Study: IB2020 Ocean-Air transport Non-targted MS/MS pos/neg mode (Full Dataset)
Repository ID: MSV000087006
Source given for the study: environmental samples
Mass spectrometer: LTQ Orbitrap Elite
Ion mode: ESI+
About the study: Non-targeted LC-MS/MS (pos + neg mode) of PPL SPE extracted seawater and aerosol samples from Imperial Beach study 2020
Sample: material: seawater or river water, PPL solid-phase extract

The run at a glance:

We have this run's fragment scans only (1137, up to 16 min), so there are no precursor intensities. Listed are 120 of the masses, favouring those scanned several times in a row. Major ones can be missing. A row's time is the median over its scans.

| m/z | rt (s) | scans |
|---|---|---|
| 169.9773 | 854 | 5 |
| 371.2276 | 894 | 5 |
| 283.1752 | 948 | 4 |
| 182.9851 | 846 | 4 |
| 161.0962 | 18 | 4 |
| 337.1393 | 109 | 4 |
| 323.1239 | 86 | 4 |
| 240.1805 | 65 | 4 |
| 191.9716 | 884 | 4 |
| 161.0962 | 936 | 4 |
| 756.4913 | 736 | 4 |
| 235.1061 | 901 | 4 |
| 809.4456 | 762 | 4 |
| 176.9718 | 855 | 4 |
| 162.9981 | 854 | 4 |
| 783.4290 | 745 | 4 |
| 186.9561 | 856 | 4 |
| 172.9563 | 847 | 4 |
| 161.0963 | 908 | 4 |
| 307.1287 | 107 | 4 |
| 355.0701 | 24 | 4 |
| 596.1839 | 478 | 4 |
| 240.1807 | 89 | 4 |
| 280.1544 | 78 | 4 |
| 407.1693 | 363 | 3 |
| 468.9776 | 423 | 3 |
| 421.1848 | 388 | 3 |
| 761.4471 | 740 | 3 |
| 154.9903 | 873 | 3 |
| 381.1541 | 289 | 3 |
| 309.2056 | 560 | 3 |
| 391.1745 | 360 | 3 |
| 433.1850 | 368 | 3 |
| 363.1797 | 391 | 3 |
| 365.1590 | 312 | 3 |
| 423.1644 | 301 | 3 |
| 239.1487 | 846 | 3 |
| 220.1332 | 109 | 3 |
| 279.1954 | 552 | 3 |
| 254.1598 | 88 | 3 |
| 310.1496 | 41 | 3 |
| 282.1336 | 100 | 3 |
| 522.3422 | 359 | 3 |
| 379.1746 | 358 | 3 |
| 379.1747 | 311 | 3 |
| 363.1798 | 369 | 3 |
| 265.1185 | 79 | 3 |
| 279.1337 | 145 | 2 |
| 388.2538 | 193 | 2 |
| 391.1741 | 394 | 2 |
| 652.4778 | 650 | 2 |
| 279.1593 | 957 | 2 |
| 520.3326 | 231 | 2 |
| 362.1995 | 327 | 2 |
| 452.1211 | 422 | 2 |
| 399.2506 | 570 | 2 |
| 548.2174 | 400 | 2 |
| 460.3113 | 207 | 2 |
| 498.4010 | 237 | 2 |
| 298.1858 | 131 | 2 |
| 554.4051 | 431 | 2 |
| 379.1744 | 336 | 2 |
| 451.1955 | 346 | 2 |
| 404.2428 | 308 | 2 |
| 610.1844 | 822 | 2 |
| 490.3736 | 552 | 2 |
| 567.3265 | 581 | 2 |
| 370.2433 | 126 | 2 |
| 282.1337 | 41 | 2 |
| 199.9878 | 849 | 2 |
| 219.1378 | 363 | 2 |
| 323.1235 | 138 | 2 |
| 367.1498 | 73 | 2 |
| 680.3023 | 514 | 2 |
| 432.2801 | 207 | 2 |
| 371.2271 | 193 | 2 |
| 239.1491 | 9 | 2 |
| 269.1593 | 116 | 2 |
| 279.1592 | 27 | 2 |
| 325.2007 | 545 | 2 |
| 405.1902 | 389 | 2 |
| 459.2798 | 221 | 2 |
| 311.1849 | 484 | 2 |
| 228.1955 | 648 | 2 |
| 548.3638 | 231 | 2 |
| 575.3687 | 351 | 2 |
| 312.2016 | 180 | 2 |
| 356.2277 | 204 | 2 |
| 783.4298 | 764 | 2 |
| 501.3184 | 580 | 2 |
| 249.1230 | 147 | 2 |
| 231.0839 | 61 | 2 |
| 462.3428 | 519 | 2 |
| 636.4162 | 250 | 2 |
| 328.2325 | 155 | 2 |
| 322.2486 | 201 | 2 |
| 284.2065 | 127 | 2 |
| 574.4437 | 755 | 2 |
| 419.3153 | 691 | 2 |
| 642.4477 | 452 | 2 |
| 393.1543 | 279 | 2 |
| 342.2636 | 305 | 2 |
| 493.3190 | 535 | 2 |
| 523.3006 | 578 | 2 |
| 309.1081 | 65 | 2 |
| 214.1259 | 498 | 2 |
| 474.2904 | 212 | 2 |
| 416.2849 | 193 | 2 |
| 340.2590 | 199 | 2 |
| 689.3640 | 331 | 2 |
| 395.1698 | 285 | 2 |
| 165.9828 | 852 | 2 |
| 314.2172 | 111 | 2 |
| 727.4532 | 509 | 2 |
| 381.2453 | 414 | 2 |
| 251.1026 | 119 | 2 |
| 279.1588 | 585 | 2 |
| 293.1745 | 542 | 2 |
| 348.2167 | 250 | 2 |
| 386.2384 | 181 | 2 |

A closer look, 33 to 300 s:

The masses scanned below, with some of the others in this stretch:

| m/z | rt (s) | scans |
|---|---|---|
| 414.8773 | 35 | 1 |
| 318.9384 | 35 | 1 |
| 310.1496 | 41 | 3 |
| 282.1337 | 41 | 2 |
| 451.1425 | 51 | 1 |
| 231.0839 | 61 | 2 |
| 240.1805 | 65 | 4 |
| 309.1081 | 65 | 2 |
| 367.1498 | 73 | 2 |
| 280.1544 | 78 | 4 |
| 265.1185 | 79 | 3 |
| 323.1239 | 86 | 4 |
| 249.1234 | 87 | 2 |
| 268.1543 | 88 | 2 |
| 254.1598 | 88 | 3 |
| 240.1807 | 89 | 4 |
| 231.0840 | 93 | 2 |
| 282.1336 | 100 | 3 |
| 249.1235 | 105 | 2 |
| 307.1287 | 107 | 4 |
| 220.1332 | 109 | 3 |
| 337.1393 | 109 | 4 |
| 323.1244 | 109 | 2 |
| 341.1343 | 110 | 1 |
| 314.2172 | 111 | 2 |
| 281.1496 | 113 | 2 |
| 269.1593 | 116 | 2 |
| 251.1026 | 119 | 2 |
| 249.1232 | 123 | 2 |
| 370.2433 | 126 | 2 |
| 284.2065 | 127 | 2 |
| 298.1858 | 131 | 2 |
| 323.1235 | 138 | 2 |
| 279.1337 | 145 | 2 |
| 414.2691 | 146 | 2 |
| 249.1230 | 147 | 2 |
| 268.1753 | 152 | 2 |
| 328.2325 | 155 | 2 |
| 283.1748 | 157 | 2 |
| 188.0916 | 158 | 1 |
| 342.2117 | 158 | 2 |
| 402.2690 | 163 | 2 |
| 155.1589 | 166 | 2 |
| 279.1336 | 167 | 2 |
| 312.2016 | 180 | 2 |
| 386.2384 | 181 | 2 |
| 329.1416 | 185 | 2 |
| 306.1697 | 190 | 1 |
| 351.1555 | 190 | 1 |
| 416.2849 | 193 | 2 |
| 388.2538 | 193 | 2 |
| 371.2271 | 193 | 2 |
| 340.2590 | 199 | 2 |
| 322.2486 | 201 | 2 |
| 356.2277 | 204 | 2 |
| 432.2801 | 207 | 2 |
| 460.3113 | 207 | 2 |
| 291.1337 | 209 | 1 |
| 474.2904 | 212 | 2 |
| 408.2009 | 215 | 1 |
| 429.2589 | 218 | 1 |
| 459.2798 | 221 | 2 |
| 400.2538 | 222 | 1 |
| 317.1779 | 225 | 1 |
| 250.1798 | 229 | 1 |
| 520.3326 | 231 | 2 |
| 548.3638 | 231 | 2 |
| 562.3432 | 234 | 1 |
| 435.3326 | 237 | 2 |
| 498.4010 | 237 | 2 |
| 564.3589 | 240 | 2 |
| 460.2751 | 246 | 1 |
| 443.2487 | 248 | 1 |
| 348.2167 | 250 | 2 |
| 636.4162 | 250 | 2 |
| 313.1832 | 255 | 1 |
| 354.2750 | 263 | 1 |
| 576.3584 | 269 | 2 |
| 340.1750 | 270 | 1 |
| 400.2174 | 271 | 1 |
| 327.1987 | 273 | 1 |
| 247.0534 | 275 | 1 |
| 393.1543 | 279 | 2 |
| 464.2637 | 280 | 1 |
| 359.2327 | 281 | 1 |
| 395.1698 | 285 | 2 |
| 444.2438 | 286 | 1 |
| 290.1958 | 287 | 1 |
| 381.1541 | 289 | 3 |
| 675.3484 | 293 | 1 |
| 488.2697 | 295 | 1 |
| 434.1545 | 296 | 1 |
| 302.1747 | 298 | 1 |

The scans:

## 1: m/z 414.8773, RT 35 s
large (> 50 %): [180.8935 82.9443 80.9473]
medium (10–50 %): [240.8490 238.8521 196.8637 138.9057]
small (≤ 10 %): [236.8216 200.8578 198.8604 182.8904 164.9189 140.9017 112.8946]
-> Likely inorganic or metal-containing ion. Estimated probability 0.80.

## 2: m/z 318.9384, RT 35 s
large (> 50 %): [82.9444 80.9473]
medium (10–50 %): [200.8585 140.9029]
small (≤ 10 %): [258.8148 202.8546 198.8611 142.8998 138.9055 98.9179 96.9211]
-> Likely inorganic or metal-containing ion. Estimated probability 0.80.

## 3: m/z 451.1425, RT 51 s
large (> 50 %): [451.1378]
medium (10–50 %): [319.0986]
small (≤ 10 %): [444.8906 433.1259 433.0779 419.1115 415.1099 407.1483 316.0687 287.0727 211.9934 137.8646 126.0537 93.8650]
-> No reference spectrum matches. Formula: undetermined. Precursor loses C5H8O4 to 319.0986.

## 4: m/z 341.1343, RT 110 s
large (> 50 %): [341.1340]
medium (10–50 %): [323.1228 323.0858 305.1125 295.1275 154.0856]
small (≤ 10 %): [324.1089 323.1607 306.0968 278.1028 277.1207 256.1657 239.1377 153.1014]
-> Composition C15H21N2O7+; not identified further. This scan alone may not settle the call. Estimated probability 0.97.
Peak formulas, by exact mass: 153.1014: C8H13N2O+ (loss of C7H8O6) | 154.0856: C8H12NO2+ (loss of C7H9NO5) | 239.1377: C12H19N2O3+ (loss of C3H2O4) | 295.1275: C14H19N2O5+ (loss of CH2O2) | 305.1125: C15H17N2O5+ (loss of 2 H2O) | 306.0968: C15H16NO6+ (loss of H2O + NH3) | 323.1228: C15H19N2O6+ (loss of H2O) | 341.1340: C15H21N2O7+ precursor

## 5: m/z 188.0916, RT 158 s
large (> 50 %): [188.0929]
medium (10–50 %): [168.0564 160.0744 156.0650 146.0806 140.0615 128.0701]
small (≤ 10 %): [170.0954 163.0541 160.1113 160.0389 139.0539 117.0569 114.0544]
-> Best ion formula, uncertain: C8H14NO4+. Estimated probability 0.53.
Peak formulas, by exact mass: 114.0544: C5H8NO2+ (loss of C3H6O2) | 128.0701: C6H10NO2+ (loss of C2H4O2) | 146.0806: C6H12NO3+ (loss of C2H2O) | 156.0650: C7H10NO3+ (loss of CH4O) | 188.0929: C8H14NO4+ precursor

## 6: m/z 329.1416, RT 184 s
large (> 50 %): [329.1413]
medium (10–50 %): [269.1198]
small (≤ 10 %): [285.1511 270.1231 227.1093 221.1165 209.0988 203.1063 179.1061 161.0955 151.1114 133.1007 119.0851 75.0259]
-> Level 4: C16H24O5S | [M+H]+.
Peak formulas, by exact mass: 75.0259: C3H7S+ | 119.0851: C9H11+ | 133.1007: C10H13+ (loss of C6H12O5S) | 151.1114: C10H15O+ (loss of C6H10O4S) | 161.0955: C11H13O+ (loss of C5H12O4S) | 179.1061: C11H15O2+ (loss of C5H10O3S) | 203.1063: C13H15O2+ | 209.0988: C12H17OS+ (loss of C4H8O4) | 221.1165: C13H17O3+ (loss of C3H8O2S) | 227.1093: C12H19O2S+ (loss of C4H6O3) | 269.1198: C14H21O3S+ (loss of C2H4O2) | 285.1511: C15H25O3S+ (loss of CO2) | 329.1413: C16H25O5S+ precursor

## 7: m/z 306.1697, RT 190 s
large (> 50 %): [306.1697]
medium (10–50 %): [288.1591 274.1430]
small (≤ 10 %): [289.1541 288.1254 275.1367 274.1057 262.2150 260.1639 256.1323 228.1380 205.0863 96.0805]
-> Likely formula C17H23NO4 ([M+H]+, ion C17H24NO4+). Estimated probability 0.92.
Structure candidates for C17H23NO4 [M+H]+, most likely first: COC1CC=C2CCN3CCCC4(O)COC(=O)C=C4C23C1 21% | COC1CC=C2CCN3CCCC4(CO)OC(=O)C=C4C23C1 6% | CCC1=CC2CC3(OC(=O)C=C13)C1CCC(C(OC)OC)N21 4% | COC(=O)CCC1CC2=CC(=O)OC23CC1N1CCCCC13 (in silico) 3% | not listed 66%
Peak formulas, by exact mass: 96.0805: C6H10N+ | 228.1380: C15H18NO+ (loss of C2H6O3) | 256.1323: C16H18NO2+ | 260.1639: C16H22NO2+ (loss of CH2O2) | 274.1430: C16H20NO3+ (loss of CH4O) | 288.1591: C17H22NO3+ (loss of H2O) | 306.1697: C17H24NO4+ precursor

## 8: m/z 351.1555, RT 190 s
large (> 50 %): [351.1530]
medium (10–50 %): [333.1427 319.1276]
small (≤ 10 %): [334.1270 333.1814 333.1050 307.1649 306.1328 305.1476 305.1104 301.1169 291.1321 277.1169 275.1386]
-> Best ion formula, uncertain: C17H23N2O6+. Estimated probability 0.75.
Peak formulas, by exact mass: 275.1386: C15H19N2O3+ (loss of C2H4O3) | 277.1169: C14H17N2O4+ (loss of C3H6O2) | 291.1321: C15H19N2O4+ (loss of C2H4O2) | 301.1169: C16H17N2O4+ | 305.1476: C16H21N2O4+ (loss of CH2O2) | 306.1328: C16H20NO5+ (loss of CH3NO) | 307.1649: C16H23N2O4+ (loss of CO2) | 319.1276: C16H19N2O5+ (loss of CH4O) | 333.1427: C17H21N2O5+ (loss of H2O) | 334.1270: C17H20NO6+ (loss of NH3) | 351.1530: C17H23N2O6+ precursor

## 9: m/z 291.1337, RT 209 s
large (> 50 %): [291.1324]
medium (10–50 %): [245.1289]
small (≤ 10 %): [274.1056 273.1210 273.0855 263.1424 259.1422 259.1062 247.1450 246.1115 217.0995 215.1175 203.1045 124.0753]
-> Composition C15H19N2O4+; not identified further.

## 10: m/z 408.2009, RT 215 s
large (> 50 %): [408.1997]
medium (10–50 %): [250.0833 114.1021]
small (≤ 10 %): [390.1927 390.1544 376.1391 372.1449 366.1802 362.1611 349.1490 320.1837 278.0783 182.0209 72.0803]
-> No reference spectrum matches. Formula: undetermined. Fragments with one fitting formula: 114.1021 C5H12N3+, 72.0803 C4H10N+.

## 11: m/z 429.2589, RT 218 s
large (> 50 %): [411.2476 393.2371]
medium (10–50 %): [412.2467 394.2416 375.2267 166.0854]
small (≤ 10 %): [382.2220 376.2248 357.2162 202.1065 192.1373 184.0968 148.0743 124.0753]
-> Likely formula C21H36N2O7 ([M+H]+, ion C21H37N2O7+). Estimated probability 0.93.
Peak formulas, by exact mass: 124.0753: C7H10NO+ | 148.0743: C9H10NO+ | 166.0854: C9H12NO2+ | 184.0968: C9H14NO3+ | 192.1373: C12H18NO+ | 202.1065: C9H16NO4+ | 357.2162: C21H29N2O3+ | 375.2267: C21H31N2O4+ (loss of 3 H2O) | 382.2220: C20H32NO6+ (loss of CH5NO) | 393.2371: C21H33N2O5+ (loss of 2 H2O) | 411.2476: C21H35N2O6+ (loss of H2O)

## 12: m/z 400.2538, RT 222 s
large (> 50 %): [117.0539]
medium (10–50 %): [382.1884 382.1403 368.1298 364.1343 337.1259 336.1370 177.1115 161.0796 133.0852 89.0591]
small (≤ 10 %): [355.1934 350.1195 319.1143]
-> Likely formula C17H34O9 ([M+NH4]+, ion C17H38NO9+). Estimated probability 0.94.
Structure candidates for C17H34O9 [M+NH4]+, most likely first: CCOCCOCCOCCOCCOCCOCCOCC(=O)OC 23% | CCOC(=O)CCOCCOCCOCCOCCOCCOCCO 17% | not listed 60%
Peak formulas, by exact mass: 89.0591: C4H9O2+ | 117.0539: C5H9O3+ | 133.0852: C6H13O3+ | 161.0796: C7H13O4+ | 177.1115: C8H17O4+ | 355.1934: C15H31O9+ (loss of C2H7N)

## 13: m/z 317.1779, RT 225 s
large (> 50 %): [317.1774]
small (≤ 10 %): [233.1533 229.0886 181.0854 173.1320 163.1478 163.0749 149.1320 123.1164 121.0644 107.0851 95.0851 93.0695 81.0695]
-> Best ion formula, uncertain: C16H29O4S+. This ion alone may not settle the call. Estimated probability 0.72.
Peak formulas, by exact mass: 81.0695: C6H9+ | 93.0695: C7H9+ | 95.0851: C7H11+ | 107.0851: C8H11+ | 121.0644: C8H9O+ | 123.1164: C9H15+ (loss of C7H14O4S) | 149.1320: C11H17+ (loss of C5H12O4S) | 163.0749: C10H11O2+ | 163.1478: C12H19+ (loss of C4H10O4S) | 173.1320: C13H17+ | 181.0854: C10H13O3+ | 229.0886: C11H17O3S+ (loss of C5H12O) | 233.1533: C15H21O2+ | 317.1774: C16H29O4S+ precursor

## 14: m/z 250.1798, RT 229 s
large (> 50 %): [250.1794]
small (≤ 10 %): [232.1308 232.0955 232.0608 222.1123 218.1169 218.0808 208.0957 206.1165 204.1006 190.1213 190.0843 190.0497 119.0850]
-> Best ion formula, uncertain: C15H24NO2+. This spectrum alone may not be enough to confirm it.

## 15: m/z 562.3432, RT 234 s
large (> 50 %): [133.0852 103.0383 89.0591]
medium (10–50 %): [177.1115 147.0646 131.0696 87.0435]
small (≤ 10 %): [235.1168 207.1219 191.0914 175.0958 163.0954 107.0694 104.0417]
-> Likely formula C24H48O13 ([M+NH4]+, ion C24H52NO13+). Estimated probability 0.99. Likely class: Carboxylic acids and derivatives.
Structure candidates for C24H48O13 [M+NH4]+, most likely first: CCOC(=O)COCCOCCOCCOCCOCCOCCOCCOCCOCCOCCO (in silico) 19% | COC(=O)CCOCCOCCOCCOCCOCCOCCOCCOCCOCCOCCO 3% | not listed 78%
Peak formulas, by exact mass: 87.0435: C4H7O2+ | 89.0591: C4H9O2+ | 103.0383: C4H7O3+ | 107.0694: C4H11O3+ | 131.0696: C6H11O3+ | 133.0852: C6H13O3+ | 147.0646: C6H11O4+ | 163.0954: C7H15O4+ | 175.0958: C8H15O4+ | 177.1115: C8H17O4+ | 191.0914: C8H15O5+ | 207.1219: C9H19O5+ | 235.1168: C10H19O6+

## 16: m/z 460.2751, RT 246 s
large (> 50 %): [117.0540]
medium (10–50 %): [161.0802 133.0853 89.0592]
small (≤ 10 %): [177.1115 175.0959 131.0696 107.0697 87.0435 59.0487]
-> Likely COC(=O)COCCOCCOCCOCCOCCOCCOCCOCCO (C19H38O11, [M+NH4]+). Estimated probability 0.74. Likely class: Carboxylic acids and derivatives.
Structure candidates for C19H38O11 [M+NH4]+, most likely first: COC(=O)COCCOCCOCCOCCOCCOCCOCCOCCO 74% | O=C(O)CCOCCOCCOCCOCCOCCOCCOCCOCCO 5% | not listed 21%
Peak formulas, by exact mass: 89.0592: C4H9O2+ (piece *CCOCCO) | 117.0540: C5H9O3+ | 133.0853: C6H13O3+ (piece *CCOCCOCCO) | 161.0802: C7H13O4+ | 177.1115: C8H17O4+ (piece *CCOCCOCCOCCO)

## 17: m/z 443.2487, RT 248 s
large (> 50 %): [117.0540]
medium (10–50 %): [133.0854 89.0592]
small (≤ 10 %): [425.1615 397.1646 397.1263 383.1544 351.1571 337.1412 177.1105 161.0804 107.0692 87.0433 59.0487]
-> Comes out with scan 16, and the two masses fit one molecule, C19H38O11, as [M+NH4]+ there and [M+H]+ here. That would make the ion C19H39O11+.
Structure candidates for C19H38O11 [M+H]+, most likely first: COC(=O)COCCOCCOCCOCCOCCOCCOCCOCCO 43% | O=C(O)CCOCCOCCOCCOCCOCCOCCOCCOCCO 10% | not listed 47%
Peak formulas, by exact mass: 59.0487: C3H7O+ | 89.0592: C4H9O2+ | 117.0540: C5H9O3+ | 133.0854: C6H13O3+ | 161.0804: C7H13O4+

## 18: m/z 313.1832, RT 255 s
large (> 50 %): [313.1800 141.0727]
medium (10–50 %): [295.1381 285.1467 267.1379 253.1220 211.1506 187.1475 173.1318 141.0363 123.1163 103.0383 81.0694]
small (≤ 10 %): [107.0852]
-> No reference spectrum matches. Candidate ion formulas, none certain: C17H29O3S+, score 0.76. If C17H29O3S+: assigned ions: 211.1506 C13H23S+, 187.1475 C14H19+, 173.1318 C13H17+, 141.0727 C8H13S+, 141.0363 C7H9OS+, 123.1163 C9H15+, 107.0852 C8H11+, 103.0383 C4H7O3+, 81.0694 C6H9+.

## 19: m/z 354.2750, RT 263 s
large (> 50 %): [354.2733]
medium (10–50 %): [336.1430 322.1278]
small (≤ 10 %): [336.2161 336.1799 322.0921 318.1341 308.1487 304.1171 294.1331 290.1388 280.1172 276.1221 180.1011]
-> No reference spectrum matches. Formula: undetermined.

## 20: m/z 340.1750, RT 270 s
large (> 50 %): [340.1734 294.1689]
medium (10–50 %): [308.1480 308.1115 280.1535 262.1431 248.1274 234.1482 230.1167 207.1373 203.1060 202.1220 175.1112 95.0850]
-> Likely formula C17H25NO6 ([M+H]+, ion C17H26NO6+). Estimated probability 0.96. Likely class: Carboxylic acids and derivatives.
Peak formulas, by exact mass: 95.0850: C7H11+ | 175.1112: C12H15O+ (loss of C5H11NO5) | 202.1220: C13H16NO+ (loss of C4H10O5) | 203.1060: C13H15O2+ (loss of C4H11NO4) | 207.1373: C13H19O2+ (loss of C4H7NO4) | 230.1167: C14H16NO2+ | 234.1482: C14H20NO2+ (loss of C3H6O4) | 248.1274: C14H18NO3+ (loss of C3H8O3) | 262.1431: C15H20NO3+ (loss of C2H6O3) | 280.1535: C15H22NO4+ (loss of C2H4O2) | 294.1689: C16H24NO4+ (loss of CH2O2) | 308.1480: C16H22NO5+ (loss of CH4O) | 340.1734: C17H26NO6+ precursor

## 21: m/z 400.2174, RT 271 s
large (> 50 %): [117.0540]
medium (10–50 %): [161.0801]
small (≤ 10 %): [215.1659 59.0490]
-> Likely formula C16H30O10 ([M+NH4]+, ion C16H34NO10+). Estimated probability 0.98. Likely class: Carboxylic acids and derivatives.
Structure candidates for C16H30O10 [M+NH4]+, most likely first: COC(=O)COCCOCCOCCOCCOCCOCC(=O)OC 47% | O=C(O)CCOCCOCCOCCOCCOCCOCCC(=O)O 4% | not listed 49%
Peak formulas, by exact mass: 117.0540: C5H9O3+ | 161.0801: C7H13O4+

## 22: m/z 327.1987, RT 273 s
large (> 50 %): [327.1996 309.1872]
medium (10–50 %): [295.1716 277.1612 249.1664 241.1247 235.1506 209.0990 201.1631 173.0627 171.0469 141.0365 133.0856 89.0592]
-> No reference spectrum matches. Formula: undetermined. Precursor loses H2O to 309.1872, CH4O to 295.1716. Fragments with one fitting formula: 133.0856 C6H13O3+, 89.0592 C4H9O2+.

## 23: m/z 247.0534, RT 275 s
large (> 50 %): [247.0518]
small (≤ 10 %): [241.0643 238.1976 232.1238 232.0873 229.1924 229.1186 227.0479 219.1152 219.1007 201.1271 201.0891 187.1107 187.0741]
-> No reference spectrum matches. Formula: undetermined.

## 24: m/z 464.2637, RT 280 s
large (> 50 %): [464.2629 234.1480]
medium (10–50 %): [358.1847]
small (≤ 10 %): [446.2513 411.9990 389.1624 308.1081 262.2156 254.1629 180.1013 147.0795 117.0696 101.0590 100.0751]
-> Best ion formula, uncertain: C25H38NO7+. Estimated probability 0.54.
Peak formulas, by exact mass: 100.0751: C5H10NO+ | 234.1480: C14H20NO2+ | 262.2156: C17H28NO+ | 358.1847: C17H28NO7+ (loss of C8H10) | 446.2513: C25H36NO6+ (loss of H2O) | 464.2629: C25H38NO7+ precursor

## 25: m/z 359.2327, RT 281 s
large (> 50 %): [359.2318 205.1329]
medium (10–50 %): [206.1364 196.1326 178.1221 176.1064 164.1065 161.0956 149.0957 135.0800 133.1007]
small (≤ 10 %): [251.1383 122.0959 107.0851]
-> Composition C21H31N2O3+; not identified further. Estimated probability 0.93.
Peak formulas, by exact mass: 107.0851: C8H11+ | 122.0959: C8H12N+ | 133.1007: C10H13+ | 135.0800: C9H11O+ | 149.0957: C10H13O+ | 161.0956: C11H13O+ (loss of C10H18N2O2) | 164.1065: C10H14NO+ (loss of C11H17NO2) | 176.1064: C11H14NO+ (loss of C10H17NO2) | 178.1221: C11H16NO+ (loss of C10H15NO2) | 196.1326: C11H18NO2+ (loss of C10H13NO) | 205.1329: C12H17N2O+ (loss of C9H14O2) | 251.1383: C13H19N2O3+ (loss of C8H12) | 359.2318: C21H31N2O3+ precursor

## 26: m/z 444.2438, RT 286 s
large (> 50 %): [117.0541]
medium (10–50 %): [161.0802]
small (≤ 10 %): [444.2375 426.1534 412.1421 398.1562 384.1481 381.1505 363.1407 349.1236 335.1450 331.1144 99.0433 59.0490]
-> Likely formula C18H34O11 ([M+NH4]+, ion C18H38NO11+). Estimated probability 0.95. Likely class: Carboxylic acids and derivatives.
Structure candidates for C18H34O11 [M+NH4]+, most likely first: COC(=O)COCCOCCOCCOCCOCCOCCOCC(=O)OC 46% | O=C(O)CCOCCOCCOCCOCCOCCOCCOCCC(=O)O 5% | not listed 49%
Peak formulas, by exact mass: 117.0541: C5H9O3+ | 161.0802: C7H13O4+ | 444.2375: C18H38NO11+ precursor

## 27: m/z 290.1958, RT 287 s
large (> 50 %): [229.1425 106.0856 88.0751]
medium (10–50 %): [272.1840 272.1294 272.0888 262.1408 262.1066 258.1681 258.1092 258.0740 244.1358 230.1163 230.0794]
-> Likely formula C14H27NO5 ([M+H]+, ion C14H28NO5+). Estimated probability 1.00.
Structure candidates for C14H27NO5 [M+H]+, most likely first: O=C(O)CCCCCCCCC(=O)OCCNCCO (in silico) 11% | 10-[bis(2-hydroxyethyl)amino]-10-oxodecanoic acid, O=C(O)CCCCCCCCC(=O)N(CCO)CCO (in silico) 4% | not listed 85%
Peak formulas, by exact mass: 88.0751: C4H10NO+ | 106.0856: C4H12NO2+ (loss of C10H16O3) | 229.1425: C12H21O4+ (loss of C2H7NO) | 258.1681: C13H24NO4+ (loss of CH4O) | 272.1840: C14H26NO4+ (loss of H2O)

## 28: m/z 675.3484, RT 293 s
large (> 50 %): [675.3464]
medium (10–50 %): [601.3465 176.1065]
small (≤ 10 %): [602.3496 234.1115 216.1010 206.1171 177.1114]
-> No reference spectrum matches. Candidate ion formulas, none certain: C36H55N2O6S2+, score 0.14. Precursor loses C2H2O3 to 601.3465.

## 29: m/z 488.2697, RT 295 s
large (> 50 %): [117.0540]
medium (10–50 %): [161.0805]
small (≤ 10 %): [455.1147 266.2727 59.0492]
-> Likely formula C20H38O12 ([M+NH4]+, ion C20H42NO12+). Estimated probability 0.94. Likely class: Carboxylic acids and derivatives.
Structure candidates for C20H38O12 [M+NH4]+, most likely first: COC(=O)COCCOCCOCCOCCOCCOCCOCCOCC(=O)OC 46% | O=C(O)CCOCCOCCOCCOCCOCCOCCOCCOCCC(=O)O 8% | not listed 46%
Peak formulas, by exact mass: 117.0540: C5H9O3+ | 161.0805: C7H13O4+

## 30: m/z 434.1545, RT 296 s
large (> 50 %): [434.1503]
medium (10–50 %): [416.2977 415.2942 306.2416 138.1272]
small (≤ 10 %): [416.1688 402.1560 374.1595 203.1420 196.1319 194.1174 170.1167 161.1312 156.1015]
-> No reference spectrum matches. Formula: undetermined. Fragments with one fitting formula: 170.1167 C9H16NO2+, 156.1015 C8H14NO2+, 138.1272 C9H16N+.

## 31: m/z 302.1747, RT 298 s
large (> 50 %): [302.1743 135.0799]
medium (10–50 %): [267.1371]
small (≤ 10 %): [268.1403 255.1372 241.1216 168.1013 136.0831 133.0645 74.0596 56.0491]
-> Composition C18H24NO3+; not identified further. Estimated probability 1.00. Likely class: Benzene and substituted derivatives.
Peak formulas, by exact mass: 74.0596: C3H8NO+ | 135.0799: C9H11O+ (loss of C9H13NO2) | 168.1013: C9H14NO2+ (loss of C9H10O) | 267.1371: C18H19O2+ (loss of H2O + NH3) | 302.1743: C18H24NO3+ precursor

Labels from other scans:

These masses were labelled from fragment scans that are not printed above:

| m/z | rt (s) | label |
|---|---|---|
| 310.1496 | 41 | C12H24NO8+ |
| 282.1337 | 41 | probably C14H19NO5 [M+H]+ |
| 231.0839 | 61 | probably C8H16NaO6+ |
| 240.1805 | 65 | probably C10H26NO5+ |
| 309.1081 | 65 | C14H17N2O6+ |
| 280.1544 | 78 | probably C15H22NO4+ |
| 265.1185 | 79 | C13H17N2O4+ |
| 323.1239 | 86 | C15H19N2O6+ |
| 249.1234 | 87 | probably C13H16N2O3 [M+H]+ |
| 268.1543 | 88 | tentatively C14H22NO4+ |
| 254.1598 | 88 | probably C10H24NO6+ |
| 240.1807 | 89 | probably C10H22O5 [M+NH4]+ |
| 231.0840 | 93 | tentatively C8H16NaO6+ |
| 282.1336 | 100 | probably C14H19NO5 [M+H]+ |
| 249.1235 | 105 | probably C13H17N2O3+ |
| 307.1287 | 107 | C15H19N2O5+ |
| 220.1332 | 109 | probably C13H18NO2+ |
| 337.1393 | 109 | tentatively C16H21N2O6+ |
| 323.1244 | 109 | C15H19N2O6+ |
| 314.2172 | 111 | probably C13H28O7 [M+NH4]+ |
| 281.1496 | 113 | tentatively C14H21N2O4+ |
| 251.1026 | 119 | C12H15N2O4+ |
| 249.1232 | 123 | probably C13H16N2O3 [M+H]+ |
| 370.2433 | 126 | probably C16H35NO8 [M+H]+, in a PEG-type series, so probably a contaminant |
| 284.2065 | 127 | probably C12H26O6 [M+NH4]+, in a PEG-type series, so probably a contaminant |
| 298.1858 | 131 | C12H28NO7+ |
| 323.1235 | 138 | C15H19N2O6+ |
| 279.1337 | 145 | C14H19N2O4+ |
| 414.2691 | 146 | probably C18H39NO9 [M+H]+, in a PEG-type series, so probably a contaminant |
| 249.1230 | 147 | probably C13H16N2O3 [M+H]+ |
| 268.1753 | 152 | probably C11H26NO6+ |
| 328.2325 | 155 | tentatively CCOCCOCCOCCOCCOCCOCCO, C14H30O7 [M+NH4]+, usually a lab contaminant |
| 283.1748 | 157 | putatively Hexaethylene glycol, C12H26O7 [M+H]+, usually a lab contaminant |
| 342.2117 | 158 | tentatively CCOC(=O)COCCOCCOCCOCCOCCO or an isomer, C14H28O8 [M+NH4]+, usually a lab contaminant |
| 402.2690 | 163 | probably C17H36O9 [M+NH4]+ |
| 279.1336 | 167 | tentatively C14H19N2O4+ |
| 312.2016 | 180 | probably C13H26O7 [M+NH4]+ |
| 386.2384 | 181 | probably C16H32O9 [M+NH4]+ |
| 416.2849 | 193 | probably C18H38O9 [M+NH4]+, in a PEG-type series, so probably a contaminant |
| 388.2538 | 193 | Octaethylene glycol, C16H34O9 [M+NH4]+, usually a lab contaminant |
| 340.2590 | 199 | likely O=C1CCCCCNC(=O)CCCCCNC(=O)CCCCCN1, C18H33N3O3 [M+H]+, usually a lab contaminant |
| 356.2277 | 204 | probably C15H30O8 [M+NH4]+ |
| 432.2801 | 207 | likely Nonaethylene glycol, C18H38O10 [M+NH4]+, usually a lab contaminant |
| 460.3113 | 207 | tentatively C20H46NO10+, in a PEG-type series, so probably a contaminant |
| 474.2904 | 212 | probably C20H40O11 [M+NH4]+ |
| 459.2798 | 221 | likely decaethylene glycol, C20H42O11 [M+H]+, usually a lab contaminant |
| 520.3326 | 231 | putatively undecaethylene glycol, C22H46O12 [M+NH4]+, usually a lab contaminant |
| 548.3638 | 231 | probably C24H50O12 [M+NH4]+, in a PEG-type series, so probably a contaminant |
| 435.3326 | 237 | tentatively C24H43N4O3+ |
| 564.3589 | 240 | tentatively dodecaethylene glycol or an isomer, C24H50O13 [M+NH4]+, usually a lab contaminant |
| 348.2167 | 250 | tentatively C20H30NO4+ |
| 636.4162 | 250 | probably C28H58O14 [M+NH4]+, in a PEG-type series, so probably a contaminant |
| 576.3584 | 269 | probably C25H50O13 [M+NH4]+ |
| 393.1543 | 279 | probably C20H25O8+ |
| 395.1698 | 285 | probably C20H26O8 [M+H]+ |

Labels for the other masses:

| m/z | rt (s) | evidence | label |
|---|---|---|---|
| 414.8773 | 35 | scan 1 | probably an inorganic or metal-containing ion |
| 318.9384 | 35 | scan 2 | probably an inorganic or metal-containing ion |
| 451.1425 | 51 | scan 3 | unlabelled |
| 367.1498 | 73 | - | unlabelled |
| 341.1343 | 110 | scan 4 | probably C15H21N2O7+ |
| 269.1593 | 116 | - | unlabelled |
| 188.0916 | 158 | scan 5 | tentatively C8H14NO4+ |
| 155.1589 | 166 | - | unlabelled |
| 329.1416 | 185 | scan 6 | probably C16H24O5S [M+H]+ |
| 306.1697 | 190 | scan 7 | probably C17H23NO4 [M+H]+ |
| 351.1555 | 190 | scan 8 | tentatively C17H23N2O6+ |
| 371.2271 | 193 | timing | probably [M+H]+ of the molecule that gives 388.2538 (Octaethylene glycol), usually a lab contaminant |
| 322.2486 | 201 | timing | probably [M+H-H2O]+ of the molecule that gives 340.2590 (likely O=C1CCCCCNC(=O)CCCCCNC(=O)CCCCCN1), usually a lab contaminant |
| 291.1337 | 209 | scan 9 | probably C15H19N2O4+ |
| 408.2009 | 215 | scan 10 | unlabelled |
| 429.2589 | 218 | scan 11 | probably C21H36N2O7 [M+H]+ |
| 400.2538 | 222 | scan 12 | probably C17H34O9 [M+NH4]+ |
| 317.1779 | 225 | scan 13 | tentatively C16H29O4S+ |
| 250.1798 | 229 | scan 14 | tentatively C15H24NO2+ |
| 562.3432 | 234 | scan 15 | probably C24H48O13 [M+NH4]+ |
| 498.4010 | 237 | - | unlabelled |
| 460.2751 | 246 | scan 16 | likely COC(=O)COCCOCCOCCOCCOCCOCCOCCOCCO, C19H38O11 [M+NH4]+, usually a lab contaminant |
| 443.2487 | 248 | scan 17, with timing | probably [M+H]+ of the molecule that gives 460.2751 (likely COC(=O)COCCOCCOCCOCCOCCOCCOCCOCCO), usually a lab contaminant |
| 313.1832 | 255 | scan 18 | unlabelled |
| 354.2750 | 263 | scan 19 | unlabelled |
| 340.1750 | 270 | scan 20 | probably C17H25NO6 [M+H]+ |
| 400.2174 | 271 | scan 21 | probably C16H30O10 [M+NH4]+ |
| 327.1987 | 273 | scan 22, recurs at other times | unlabelled (perhaps background, or a peak's tail) |
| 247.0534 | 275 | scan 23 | unlabelled |
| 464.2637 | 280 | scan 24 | tentatively C25H38NO7+ |
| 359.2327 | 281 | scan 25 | C21H31N2O3+ |
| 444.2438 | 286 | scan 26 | probably C18H34O11 [M+NH4]+ |
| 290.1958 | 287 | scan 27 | probably C14H27NO5 [M+H]+ |
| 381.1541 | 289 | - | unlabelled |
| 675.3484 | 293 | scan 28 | unlabelled |
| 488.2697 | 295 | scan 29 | probably C20H38O12 [M+NH4]+ |
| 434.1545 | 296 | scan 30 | unlabelled |
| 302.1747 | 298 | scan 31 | C18H24NO3+ |

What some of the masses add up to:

- At 193 s, 2 masses probably come from one molecule, Octaethylene glycol (C16H34O9), usually a lab contaminant: 388.2538 [M+NH4]+ and 371.2271 [M+H]+.
- At 199 s, 2 masses probably come from one molecule, likely O=C1CCCCCNC(=O)CCCCCNC(=O)CCCCCN1 (C18H33N3O3), usually a lab contaminant: 340.2590 [M+H]+ and 322.2486 [M+H-H2O]+.
- At 246 s, 2 masses probably come from one molecule, likely COC(=O)COCCOCCOCCOCCOCCOCCOCCOCCO (C19H38O11), usually a lab contaminant: 460.2751 [M+NH4]+ and 443.2487 [M+H]+.